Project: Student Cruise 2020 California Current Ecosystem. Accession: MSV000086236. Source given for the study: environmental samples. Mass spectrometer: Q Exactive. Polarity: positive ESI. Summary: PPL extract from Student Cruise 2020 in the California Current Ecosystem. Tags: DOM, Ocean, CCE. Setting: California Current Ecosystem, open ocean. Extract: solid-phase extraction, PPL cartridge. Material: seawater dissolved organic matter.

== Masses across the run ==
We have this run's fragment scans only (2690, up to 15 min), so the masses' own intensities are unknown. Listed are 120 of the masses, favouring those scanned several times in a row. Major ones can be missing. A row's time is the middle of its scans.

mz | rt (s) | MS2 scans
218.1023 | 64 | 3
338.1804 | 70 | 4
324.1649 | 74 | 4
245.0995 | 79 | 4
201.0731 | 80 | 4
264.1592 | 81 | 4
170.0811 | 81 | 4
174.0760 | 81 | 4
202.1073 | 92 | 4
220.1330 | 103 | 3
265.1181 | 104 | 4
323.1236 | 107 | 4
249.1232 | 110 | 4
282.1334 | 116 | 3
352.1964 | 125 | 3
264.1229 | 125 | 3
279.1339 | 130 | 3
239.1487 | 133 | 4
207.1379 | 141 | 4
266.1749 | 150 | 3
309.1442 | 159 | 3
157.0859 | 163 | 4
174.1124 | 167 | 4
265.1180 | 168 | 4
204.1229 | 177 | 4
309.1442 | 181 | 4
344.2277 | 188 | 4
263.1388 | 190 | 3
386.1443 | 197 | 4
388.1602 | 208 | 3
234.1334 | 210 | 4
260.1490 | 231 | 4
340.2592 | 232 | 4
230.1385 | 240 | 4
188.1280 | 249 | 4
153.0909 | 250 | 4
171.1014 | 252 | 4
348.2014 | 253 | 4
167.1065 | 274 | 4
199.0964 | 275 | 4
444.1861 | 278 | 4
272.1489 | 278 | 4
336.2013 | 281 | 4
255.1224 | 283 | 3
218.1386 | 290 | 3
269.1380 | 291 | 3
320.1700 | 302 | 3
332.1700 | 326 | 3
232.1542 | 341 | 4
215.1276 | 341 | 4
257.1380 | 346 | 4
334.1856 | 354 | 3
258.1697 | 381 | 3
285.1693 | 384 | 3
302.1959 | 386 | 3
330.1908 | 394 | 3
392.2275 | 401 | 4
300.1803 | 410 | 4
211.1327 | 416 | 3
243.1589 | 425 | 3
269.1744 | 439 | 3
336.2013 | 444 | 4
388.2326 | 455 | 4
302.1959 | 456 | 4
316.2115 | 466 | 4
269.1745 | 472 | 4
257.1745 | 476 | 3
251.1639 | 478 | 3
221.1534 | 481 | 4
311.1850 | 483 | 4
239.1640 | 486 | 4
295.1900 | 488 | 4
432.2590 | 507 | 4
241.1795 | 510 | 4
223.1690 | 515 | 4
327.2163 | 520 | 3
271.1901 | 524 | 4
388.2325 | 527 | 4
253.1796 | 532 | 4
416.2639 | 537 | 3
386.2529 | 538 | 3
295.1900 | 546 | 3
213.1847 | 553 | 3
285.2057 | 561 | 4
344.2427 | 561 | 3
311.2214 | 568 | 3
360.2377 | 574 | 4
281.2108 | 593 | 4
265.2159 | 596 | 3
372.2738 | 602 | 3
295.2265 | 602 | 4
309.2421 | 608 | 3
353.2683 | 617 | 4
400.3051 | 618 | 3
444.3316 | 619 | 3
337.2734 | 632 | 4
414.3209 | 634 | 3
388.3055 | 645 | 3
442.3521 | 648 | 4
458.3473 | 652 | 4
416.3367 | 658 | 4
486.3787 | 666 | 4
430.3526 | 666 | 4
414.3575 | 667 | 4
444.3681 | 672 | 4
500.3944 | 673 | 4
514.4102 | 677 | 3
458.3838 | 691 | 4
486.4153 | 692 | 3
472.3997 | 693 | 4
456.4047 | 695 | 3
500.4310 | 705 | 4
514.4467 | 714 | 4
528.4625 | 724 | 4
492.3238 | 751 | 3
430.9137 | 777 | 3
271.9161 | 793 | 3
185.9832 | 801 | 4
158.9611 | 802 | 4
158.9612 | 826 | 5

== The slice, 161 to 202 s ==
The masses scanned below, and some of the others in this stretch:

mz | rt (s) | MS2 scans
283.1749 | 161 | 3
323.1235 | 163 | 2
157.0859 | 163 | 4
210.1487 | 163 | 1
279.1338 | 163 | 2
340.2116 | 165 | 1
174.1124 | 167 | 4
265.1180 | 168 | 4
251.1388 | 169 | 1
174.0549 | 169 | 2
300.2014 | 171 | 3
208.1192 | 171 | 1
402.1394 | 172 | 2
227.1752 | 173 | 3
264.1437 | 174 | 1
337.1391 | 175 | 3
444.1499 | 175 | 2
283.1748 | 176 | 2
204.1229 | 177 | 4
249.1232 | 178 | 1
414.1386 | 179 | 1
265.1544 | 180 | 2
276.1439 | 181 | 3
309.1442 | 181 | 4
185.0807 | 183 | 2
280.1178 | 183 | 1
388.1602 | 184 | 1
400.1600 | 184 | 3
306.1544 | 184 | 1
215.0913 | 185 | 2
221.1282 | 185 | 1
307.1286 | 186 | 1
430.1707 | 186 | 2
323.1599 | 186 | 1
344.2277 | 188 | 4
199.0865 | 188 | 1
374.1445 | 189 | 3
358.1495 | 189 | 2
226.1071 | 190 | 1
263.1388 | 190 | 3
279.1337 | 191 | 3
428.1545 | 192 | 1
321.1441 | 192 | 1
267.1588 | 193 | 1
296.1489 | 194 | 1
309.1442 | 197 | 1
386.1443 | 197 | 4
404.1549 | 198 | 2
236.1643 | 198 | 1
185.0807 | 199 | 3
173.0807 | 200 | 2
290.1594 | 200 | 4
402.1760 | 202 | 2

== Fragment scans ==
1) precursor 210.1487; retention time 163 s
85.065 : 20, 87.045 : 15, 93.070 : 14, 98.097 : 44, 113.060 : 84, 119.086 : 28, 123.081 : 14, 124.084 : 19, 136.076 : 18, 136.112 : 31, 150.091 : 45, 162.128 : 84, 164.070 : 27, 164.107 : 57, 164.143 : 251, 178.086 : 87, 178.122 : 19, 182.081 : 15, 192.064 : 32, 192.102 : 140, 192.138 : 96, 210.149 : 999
Likely formula C12H19NO2 ([M+H]+, ion C12H20NO2+). Estimated probability 0.84.
Annotated peaks: 85.065: C5H9O+ | 87.045: C4H7O2+ | 93.070: C7H9+ | 98.097: C6H12N+ | 113.060: C6H9O2+ (C6H11N lost) | 119.086: C9H11+ (C3H9NO2 lost) | 136.076: C8H10NO+ (C4H10O lost) | 136.112: C9H14N+ (C3H6O2 lost) | 150.091: C9H12NO+ (C3H8O lost) | 162.128: C11H16N+ (CH4O2 lost) | 164.107: C10H14NO+ (C2H6O lost) | 164.143: C11H18N+ (CH2O2 lost) | 192.138: C12H18NO+ (H2O lost) | 210.149: C12H20NO2+ precursor

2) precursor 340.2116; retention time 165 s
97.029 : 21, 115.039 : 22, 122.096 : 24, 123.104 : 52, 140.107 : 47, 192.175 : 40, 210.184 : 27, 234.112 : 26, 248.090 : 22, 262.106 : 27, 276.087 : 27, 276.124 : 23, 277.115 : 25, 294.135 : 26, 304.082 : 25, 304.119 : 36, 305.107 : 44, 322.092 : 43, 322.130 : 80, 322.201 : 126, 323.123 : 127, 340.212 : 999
Tentative composition C18H30NO5+.

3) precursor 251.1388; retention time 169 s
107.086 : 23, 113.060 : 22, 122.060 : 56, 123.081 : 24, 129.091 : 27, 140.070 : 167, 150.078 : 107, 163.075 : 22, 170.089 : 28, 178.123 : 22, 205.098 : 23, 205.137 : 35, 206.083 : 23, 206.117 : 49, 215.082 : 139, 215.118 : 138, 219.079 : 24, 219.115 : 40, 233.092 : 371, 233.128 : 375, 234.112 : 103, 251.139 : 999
Likely formula C13H18N2O3 ([M+H]+, ion C13H19N2O3+). Estimated probability 0.86.
Annotated peaks: 107.086: C8H11+ | 113.060: C6H9O2+ | 122.060: C7H8NO+ | 129.091: C7H13O2+ | 140.070: C7H10NO2+ | 163.075: C10H11O2+ (C3H8N2O lost) | 178.123: C11H16NO+ (C2H3NO2 lost) | 205.098: C11H13N2O2+ (C2H6O lost) | 206.117: C12H16NO2+ (CH3NO lost) | 215.118: C13H15N2O+ (2 H2O lost) | 233.128: C13H17N2O2+ (H2O lost) | 234.112: C13H16NO3+ (NH3 lost) | 251.139: C13H19N2O3+ precursor
Ranked candidates for C13H18N2O3 [M+H]+: Cladosin C (major tautomer), CC(C)=C1NC(=O)C(C(=N)C=CCC(C)O)=C1O (0.13) | none of these (0.87)

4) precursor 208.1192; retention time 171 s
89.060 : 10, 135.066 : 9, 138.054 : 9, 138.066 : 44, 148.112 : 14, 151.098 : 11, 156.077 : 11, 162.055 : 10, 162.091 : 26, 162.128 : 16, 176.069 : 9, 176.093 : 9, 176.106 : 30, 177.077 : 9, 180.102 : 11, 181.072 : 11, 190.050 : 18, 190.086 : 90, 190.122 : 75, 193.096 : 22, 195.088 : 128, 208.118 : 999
Tentative composition C9H14N5O+. This spectrum alone may not be enough to confirm it.

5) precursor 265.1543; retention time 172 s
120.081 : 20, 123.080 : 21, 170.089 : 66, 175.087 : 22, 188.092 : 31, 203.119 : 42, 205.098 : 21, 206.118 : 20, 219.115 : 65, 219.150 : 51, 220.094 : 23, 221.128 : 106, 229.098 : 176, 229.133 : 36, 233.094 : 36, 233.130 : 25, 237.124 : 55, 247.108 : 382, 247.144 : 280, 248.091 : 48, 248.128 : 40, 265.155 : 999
Tentative composition C14H21N2O3+. This spectrum alone may not be enough to confirm it.

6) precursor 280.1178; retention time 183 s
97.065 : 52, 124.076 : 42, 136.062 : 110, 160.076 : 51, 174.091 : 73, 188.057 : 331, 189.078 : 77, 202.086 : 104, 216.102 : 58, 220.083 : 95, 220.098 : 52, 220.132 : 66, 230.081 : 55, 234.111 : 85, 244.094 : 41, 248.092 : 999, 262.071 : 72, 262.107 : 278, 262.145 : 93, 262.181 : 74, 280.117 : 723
Likely formula C14H17NO5 ([M+H]+, ion C14H18NO5+). Estimated probability 0.87.
Annotated peaks: 97.065: C6H9O+ | 124.076: C7H10NO+ | 160.076: C10H10NO+ | 174.091: C11H12NO+ | 202.086: C12H12NO2+ (C2H6O3 lost) | 216.102: C13H14NO2+ (CH2O2 + H2O lost) | 230.081: C13H12NO3+ | 248.092: C13H14NO4+ (CH4O lost) | 262.107: C14H16NO4+ (H2O lost) | 280.117: C14H18NO5+ precursor

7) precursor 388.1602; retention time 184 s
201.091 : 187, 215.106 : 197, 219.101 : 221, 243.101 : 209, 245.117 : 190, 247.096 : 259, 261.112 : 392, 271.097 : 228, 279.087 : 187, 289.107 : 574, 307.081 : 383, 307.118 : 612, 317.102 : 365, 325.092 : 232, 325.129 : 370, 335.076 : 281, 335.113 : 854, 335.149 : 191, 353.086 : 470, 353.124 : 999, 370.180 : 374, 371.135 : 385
Likely formula C17H22O9 ([M+NH4]+, ion C17H26NO9+). Estimated probability 0.97.
Annotated peaks: 201.091: C13H13O2+ | 215.106: C14H15O2+ | 219.101: C13H15O3+ | 243.101: C15H15O3+ | 245.117: C15H17O3+ | 247.096: C14H15O4+ | 261.112: C15H17O4+ | 271.097: C16H15O4+ | 279.087: C14H15O6+ | 289.107: C16H17O5+ | 307.081: C15H15O7+ | 307.118: C16H19O6+ | 317.102: C17H17O6+ | 325.092: C15H17O8+ | 325.129: C16H21O7+ (CH5NO2 lost) | 335.113: C17H19O7+ (2 H2O + NH3 lost) | 353.124: C17H21O8+ (H2O + NH3 lost) | 371.135: C17H23O9+ (NH3 lost)

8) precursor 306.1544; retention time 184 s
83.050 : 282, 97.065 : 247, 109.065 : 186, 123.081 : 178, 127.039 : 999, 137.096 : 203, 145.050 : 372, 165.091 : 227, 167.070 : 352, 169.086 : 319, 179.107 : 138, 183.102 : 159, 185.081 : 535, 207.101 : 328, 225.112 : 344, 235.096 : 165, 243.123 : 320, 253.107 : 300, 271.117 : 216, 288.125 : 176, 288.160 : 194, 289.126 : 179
Likely formula C13H20O7 ([M+NH4]+, ion C13H24NO7+). Estimated probability 0.93.
Annotated peaks: 83.050: C5H7O+ | 97.065: C6H9O+ | 109.065: C7H9O+ | 127.039: C6H7O3+ | 145.050: C6H9O4+ | 165.091: C10H13O2+ | 167.070: C9H11O3+ | 169.086: C9H13O3+ | 179.107: C11H15O2+ | 183.102: C10H15O3+ | 185.081: C9H13O4+ | 207.101: C12H15O3+ | 225.112: C12H17O4+ | 235.096: C13H15O4+ | 243.123: C12H19O5+ (CH5NO2 lost) | 253.107: C13H17O5+ (2 H2O + NH3 lost) | 271.117: C13H19O6+ (H2O + NH3 lost)

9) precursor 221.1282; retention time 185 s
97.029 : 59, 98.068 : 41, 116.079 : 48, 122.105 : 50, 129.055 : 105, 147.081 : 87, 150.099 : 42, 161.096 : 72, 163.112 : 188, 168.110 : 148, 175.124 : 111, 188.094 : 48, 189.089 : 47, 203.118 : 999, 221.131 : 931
Precursor loses H2O to 203.118, CH2O2 to 175.124. Formula candidates: C12H17N2O2+, score 0.95. The first would be C12H16N2O2 as [M+H]+. If C12H17N2O2+: peaks explained: 203.118 C12H15N2O+, 175.124 C11H15N2+, 163.112 C11H15O+, 161.096 C11H13O+, 147.081 C10H11O+, 97.029 C5H5O2+. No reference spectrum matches.

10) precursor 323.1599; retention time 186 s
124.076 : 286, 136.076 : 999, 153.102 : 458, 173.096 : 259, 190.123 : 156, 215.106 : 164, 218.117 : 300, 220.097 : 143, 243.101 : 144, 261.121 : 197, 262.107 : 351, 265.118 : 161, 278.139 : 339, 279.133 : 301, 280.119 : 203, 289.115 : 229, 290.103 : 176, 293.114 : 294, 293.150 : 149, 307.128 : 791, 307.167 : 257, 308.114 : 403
Tentative composition C16H23N2O5+. A better scan would help confirm this. Estimated probability 0.80.
Annotated peaks: 124.076: C7H10NO+ | 136.076: C8H10NO+ | 153.102: C8H13N2O+ | 173.096: C12H13O+ | 190.123: C12H16NO+ | 218.117: C13H16NO2+ | 220.097: C12H14NO3+ | 243.101: C15H15O3+ | 262.107: C14H16NO4+ (C2H7NO lost) | 265.118: C13H17N2O4+ (C3H6O lost) | 278.139: C15H20NO4+ (CH3NO lost) | 280.119: C14H18NO5+ (C2H5N lost) | 293.114: C14H17N2O5+ (C2H6 lost) | 293.150: C15H21N2O4+ (CH2O lost) | 307.128: C15H19N2O5+ (CH4 lost)

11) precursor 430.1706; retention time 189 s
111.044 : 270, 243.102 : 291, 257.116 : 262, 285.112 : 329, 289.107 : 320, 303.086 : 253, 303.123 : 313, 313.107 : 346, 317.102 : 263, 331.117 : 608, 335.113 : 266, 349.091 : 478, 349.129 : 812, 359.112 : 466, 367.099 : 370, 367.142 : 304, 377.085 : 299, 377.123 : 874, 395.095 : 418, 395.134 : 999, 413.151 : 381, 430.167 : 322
Likely formula C19H24O10 ([M+NH4]+, ion C19H28NO10+). Estimated probability 0.98.
Annotated peaks: 111.044: C6H7O2+ | 285.112: C17H17O4+ | 289.107: C16H17O5+ | 303.086: C16H15O6+ | 303.123: C17H19O5+ | 313.107: C18H17O5+ | 317.102: C17H17O6+ | 331.117: C18H19O6+ | 335.113: C17H19O7+ | 349.129: C18H21O7+ | 359.112: C19H19O7+ | 377.123: C19H21O8+ (2 H2O + NH3 lost) | 395.134: C19H23O9+ (H2O + NH3 lost) | 430.167: C19H28NO10+ precursor

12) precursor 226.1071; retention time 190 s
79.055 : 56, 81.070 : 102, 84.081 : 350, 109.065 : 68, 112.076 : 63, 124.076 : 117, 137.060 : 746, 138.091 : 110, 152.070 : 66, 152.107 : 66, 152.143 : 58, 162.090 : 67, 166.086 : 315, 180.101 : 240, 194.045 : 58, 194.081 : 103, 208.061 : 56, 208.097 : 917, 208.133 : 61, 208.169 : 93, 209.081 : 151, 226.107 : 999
Likely formula C11H15NO4 ([M+H]+, ion C11H16NO4+). Estimated probability 0.87.
Annotated peaks: 79.055: C6H7+ | 81.070: C6H9+ | 84.081: C5H10N+ | 109.065: C7H9O+ | 112.076: C6H10NO+ | 124.076: C7H10NO+ | 137.060: C8H9O2+ (C3H7NO2 lost) | 138.091: C8H12NO+ (C3H4O3 lost) | 152.070: C8H10NO2+ (C3H6O2 lost) | 152.107: C9H14NO+ (C2H2O3 lost) | 166.086: C9H12NO2+ (C2H4O2 lost) | 180.101: C10H14NO2+ (CH2O2 lost) | 194.081: C10H12NO3+ (CH4O lost) | 208.097: C11H14NO3+ (H2O lost) | 209.081: C11H13O4+ (NH3 lost) | 226.107: C11H16NO4+ precursor

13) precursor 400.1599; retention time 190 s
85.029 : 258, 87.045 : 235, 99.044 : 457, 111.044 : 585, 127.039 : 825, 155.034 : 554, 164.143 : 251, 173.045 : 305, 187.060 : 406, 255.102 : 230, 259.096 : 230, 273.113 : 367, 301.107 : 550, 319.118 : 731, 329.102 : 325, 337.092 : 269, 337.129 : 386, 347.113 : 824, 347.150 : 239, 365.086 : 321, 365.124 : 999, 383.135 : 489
The ion is C18H26NO9+. Estimated probability 1.00.
Annotated peaks: 85.029: C4H5O2+ | 87.045: C4H7O2+ | 99.044: C5H7O2+ | 111.044: C6H7O2+ | 127.039: C6H7O3+ | 155.034: C7H7O4+ | 164.143: C11H18N+ | 173.045: C7H9O5+ | 187.060: C8H11O5+ | 255.102: C16H15O3+ | 259.096: C15H15O4+ | 273.113: C16H17O4+ | 301.107: C17H17O5+ | 319.118: C17H19O6+ | 329.102: C18H17O6+ | 337.092: C16H17O8+ | 337.129: C17H21O7+ (CH5NO2 lost) | 347.113: C18H19O7+ (2 H2O + NH3 lost) | 365.124: C18H21O8+ (H2O + NH3 lost)

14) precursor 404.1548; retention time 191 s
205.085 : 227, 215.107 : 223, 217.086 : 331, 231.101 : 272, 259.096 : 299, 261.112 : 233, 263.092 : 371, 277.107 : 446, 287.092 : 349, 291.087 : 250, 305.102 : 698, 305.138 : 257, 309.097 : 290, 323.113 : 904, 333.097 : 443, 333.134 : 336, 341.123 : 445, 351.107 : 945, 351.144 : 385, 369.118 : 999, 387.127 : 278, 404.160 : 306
Likely formula C17H22O10 ([M+NH4]+, ion C17H26NO10+). Estimated probability 0.97.
Annotated peaks: 205.085: C12H13O3+ | 215.107: C14H15O2+ | 217.086: C13H13O3+ | 231.101: C14H15O3+ | 259.096: C15H15O4+ | 261.112: C15H17O4+ | 263.092: C14H15O5+ | 277.107: C15H17O5+ | 287.092: C16H15O5+ | 291.087: C15H15O6+ | 305.102: C16H17O6+ | 309.097: C15H17O7+ | 323.113: C16H19O7+ | 333.097: C17H17O7+ | 341.123: C16H21O8+ (CH5NO2 lost) | 351.107: C17H19O8+ (2 H2O + NH3 lost) | 369.118: C17H21O9+ (H2O + NH3 lost)

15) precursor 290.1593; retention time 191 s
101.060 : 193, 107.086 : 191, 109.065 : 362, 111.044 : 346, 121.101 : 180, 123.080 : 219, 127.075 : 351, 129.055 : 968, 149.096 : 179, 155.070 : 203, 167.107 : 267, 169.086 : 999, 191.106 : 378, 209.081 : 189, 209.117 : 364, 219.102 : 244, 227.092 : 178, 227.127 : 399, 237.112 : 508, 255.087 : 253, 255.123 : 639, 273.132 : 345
The ion is C13H24NO6+. Estimated probability 0.99.
Annotated peaks: 101.060: C5H9O2+ | 107.086: C8H11+ | 109.065: C7H9O+ | 111.044: C6H7O2+ | 127.075: C7H11O2+ | 129.055: C6H9O3+ | 149.096: C10H13O+ | 155.070: C8H11O3+ | 167.107: C10H15O2+ | 169.086: C9H13O3+ | 191.106: C12H15O2+ | 209.081: C11H13O4+ | 209.117: C12H17O3+ | 219.102: C13H15O3+ | 227.092: C11H15O5+ | 227.127: C12H19O4+ (CH5NO2 lost) | 237.112: C13H17O4+ (2 H2O + NH3 lost) | 255.123: C13H19O5+ (H2O + NH3 lost) | 273.132: C13H21O6+ (NH3 lost)

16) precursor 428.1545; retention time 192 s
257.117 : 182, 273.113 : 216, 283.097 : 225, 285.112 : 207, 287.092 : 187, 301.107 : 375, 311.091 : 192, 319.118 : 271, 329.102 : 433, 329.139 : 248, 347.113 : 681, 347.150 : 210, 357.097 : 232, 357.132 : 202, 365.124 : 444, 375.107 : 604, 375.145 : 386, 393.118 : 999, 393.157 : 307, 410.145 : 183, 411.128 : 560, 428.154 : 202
The ion is C19H26NO10+. Estimated probability 0.99.
Annotated peaks: 257.117: C16H17O3+ | 273.113: C16H17O4+ | 283.097: C17H15O4+ | 285.112: C17H17O4+ | 287.092: C16H15O5+ | 301.107: C17H17O5+ | 311.091: C18H15O5+ | 319.118: C17H19O6+ | 329.102: C18H17O6+ | 347.113: C18H19O7+ | 357.097: C19H17O7+ | 365.124: C18H21O8+ (CH5NO2 lost) | 375.107: C19H19O8+ (2 H2O + NH3 lost) | 393.118: C19H21O9+ (H2O + NH3 lost) | 410.145: C19H24NO9+ (H2O lost) | 411.128: C19H23O10+ (NH3 lost) | 428.154: C19H26NO10+ precursor

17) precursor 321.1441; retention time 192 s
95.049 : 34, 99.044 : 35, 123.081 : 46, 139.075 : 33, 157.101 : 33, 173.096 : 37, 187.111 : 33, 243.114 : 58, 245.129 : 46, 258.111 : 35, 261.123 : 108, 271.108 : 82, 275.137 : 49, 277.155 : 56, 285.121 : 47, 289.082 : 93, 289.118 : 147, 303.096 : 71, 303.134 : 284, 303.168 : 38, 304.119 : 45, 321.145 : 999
The ion is C16H21N2O5+. Estimated probability 0.96.
Annotated peaks: 95.049: C6H7O+ | 99.044: C5H7O2+ | 139.075: C8H11O2+ | 157.101: C12H13+ | 173.096: C12H13O+ | 187.111: C13H15O+ | 245.129: C14H17N2O2+ (C2H4O3 lost) | 261.123: C14H17N2O3+ (C2H4O2 lost) | 271.108: C15H15N2O3+ | 277.155: C15H21N2O3+ (CO2 lost) | 289.118: C15H17N2O4+ (CH4O lost) | 303.134: C16H19N2O4+ (H2O lost) | 304.119: C16H18NO5+ (NH3 lost) | 321.145: C16H21N2O5+ precursor

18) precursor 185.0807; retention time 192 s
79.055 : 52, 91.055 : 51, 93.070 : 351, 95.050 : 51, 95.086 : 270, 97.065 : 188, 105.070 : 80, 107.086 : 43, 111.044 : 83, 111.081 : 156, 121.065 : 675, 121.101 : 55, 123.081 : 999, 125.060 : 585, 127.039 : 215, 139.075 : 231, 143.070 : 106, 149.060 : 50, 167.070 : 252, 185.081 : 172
Likely formula C9H12O4 ([M+H]+, ion C9H13O4+). Estimated probability 0.77.
Annotated peaks: 79.055: C6H7+ | 91.055: C7H7+ (C2H6O4 lost) | 93.070: C7H9+ (C2H4O4 lost) | 95.050: C6H7O+ (C3H6O3 lost) | 95.086: C7H11+ (C2H2O4 lost) | 97.065: C6H9O+ (C3H4O3 lost) | 105.070: C8H9+ (CH4O4 lost) | 107.086: C8H11+ (CH2O4 lost) | 111.044: C6H7O2+ (C3H6O2 lost) | 111.081: C7H11O+ (C2H2O3 lost) | 121.065: C8H9O+ (CH2O2 + H2O lost) | 125.060: C7H9O2+ (C2H4O2 lost) | 127.039: C6H7O3+ (C3H6O lost) | 139.075: C8H11O2+ (CH2O2 lost) | 143.070: C7H11O3+ (C2H2O lost) | 149.060: C9H9O2+ (2 H2O lost) | 167.070: C9H11O3+ (H2O lost) | 185.081: C9H13O4+ precursor

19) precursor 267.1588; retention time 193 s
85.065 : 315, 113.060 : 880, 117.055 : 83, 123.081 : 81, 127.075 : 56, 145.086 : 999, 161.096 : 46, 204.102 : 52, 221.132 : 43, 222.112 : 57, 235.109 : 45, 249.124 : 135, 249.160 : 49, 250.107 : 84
Likely formula C15H22O4 ([M+H]+, ion C15H23O4+). Estimated probability 0.98. Likely class: Phenol ethers.
Annotated peaks: 85.065: C5H9O+ | 113.060: C6H9O2+ | 117.055: C5H9O3+ | 127.075: C7H11O2+ | 145.086: C7H13O3+ | 161.096: C11H13O+

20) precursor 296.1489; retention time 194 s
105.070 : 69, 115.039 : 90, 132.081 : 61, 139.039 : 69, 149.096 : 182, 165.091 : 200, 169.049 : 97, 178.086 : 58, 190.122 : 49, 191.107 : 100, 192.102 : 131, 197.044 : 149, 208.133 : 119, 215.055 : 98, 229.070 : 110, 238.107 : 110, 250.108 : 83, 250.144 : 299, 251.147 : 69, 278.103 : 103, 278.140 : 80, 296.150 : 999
Likely formula C15H21NO5 ([M+H]+, ion C15H22NO5+). Estimated probability 0.87.
Annotated peaks: 105.070: C8H9+ | 115.039: C5H7O3+ | 132.081: C9H10N+ | 139.039: C7H7O3+ | 149.096: C10H13O+ | 165.091: C10H13O2+ | 169.049: C8H9O4+ | 178.086: C10H12NO2+ | 190.122: C12H16NO+ | 191.107: C12H15O2+ | 192.102: C11H14NO2+ | 197.044: C9H9O5+ (C6H13N lost) | 208.133: C12H18NO2+ (C3H4O3 lost) | 238.107: C12H16NO4+ (C3H6O lost) | 250.108: C13H16NO4+ (C2H6O lost) | 250.144: C14H20NO3+ (CH2O2 lost) | 278.140: C15H20NO4+ (H2O lost) | 296.150: C15H22NO5+ precursor

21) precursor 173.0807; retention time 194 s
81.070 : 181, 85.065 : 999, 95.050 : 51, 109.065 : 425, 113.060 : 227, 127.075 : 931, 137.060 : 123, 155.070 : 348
The ion is C8H13O4+. May be an in-source fragment. Estimated probability 1.00.
Annotated peaks: 81.070: C6H9+ (C2H4O4 lost) | 85.065: C5H9O+ (C3H4O3 lost) | 95.050: C6H7O+ (C2H6O3 lost) | 109.065: C7H9O+ (CH2O2 + H2O lost) | 113.060: C6H9O2+ (C2H4O2 lost) | 127.075: C7H11O2+ (CH2O2 lost) | 137.060: C8H9O2+ (2 H2O lost) | 155.070: C8H11O3+ (H2O lost)

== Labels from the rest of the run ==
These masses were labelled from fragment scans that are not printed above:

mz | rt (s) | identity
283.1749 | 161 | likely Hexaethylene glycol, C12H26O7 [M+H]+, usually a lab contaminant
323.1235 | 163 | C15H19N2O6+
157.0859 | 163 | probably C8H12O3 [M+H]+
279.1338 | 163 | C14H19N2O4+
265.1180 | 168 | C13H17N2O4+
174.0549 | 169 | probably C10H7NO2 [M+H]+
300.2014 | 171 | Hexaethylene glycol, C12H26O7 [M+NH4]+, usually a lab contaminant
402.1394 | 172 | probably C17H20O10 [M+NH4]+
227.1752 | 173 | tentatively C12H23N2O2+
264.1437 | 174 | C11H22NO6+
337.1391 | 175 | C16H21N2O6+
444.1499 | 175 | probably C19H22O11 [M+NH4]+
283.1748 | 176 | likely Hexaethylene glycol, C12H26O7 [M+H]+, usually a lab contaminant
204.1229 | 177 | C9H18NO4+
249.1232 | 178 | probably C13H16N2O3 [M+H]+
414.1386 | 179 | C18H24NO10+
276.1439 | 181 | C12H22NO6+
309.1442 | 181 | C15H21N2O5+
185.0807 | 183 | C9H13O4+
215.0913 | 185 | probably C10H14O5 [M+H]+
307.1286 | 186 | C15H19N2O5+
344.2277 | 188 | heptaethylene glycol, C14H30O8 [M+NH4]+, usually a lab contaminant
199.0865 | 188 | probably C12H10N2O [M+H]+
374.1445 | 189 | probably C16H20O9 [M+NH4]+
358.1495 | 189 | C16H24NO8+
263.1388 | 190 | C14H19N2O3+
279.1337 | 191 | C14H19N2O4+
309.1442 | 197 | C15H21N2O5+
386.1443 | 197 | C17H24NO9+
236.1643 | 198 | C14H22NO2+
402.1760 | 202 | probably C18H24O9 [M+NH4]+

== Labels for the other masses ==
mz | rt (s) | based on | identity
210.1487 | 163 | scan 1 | probably C12H19NO2 [M+H]+
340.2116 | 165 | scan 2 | tentatively C18H30NO5+
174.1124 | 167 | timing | probably [M+NH4]+ of the molecule that gives 157.0859 (C8H12O3)
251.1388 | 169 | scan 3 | probably C13H18N2O3 [M+H]+
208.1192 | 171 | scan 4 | tentatively C9H14N5O+
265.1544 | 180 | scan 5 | tentatively C14H21N2O3+
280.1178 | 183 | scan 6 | probably C14H17NO5 [M+H]+
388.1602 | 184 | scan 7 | probably C17H22O9 [M+NH4]+
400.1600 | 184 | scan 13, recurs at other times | C18H26NO9+ (perhaps background, or a peak's tail)
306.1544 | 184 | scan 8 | probably C13H20O7 [M+NH4]+
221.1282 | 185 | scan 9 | no label
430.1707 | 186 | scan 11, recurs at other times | probably C19H24O10 [M+NH4]+ (perhaps background, or a peak's tail)
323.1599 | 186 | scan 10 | tentatively C16H23N2O5+
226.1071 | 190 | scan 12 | probably C11H15NO4 [M+H]+
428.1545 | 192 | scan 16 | C19H26NO10+
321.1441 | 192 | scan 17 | C16H21N2O5+
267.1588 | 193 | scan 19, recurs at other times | probably C15H22O4 [M+H]+ (perhaps background, or a peak's tail)
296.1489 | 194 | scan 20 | probably C15H21NO5 [M+H]+
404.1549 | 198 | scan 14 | probably C17H22O10 [M+NH4]+
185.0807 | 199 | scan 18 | probably C9H12O4 [M+H]+
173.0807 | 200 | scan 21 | C8H13O4+
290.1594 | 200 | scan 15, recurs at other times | C13H24NO6+ (perhaps background, or a peak's tail)

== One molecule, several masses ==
- At 163 s, 2 masses probably come from one molecule, C8H12O3: 157.0859 [M+H]+ and 174.1124 [M+NH4]+.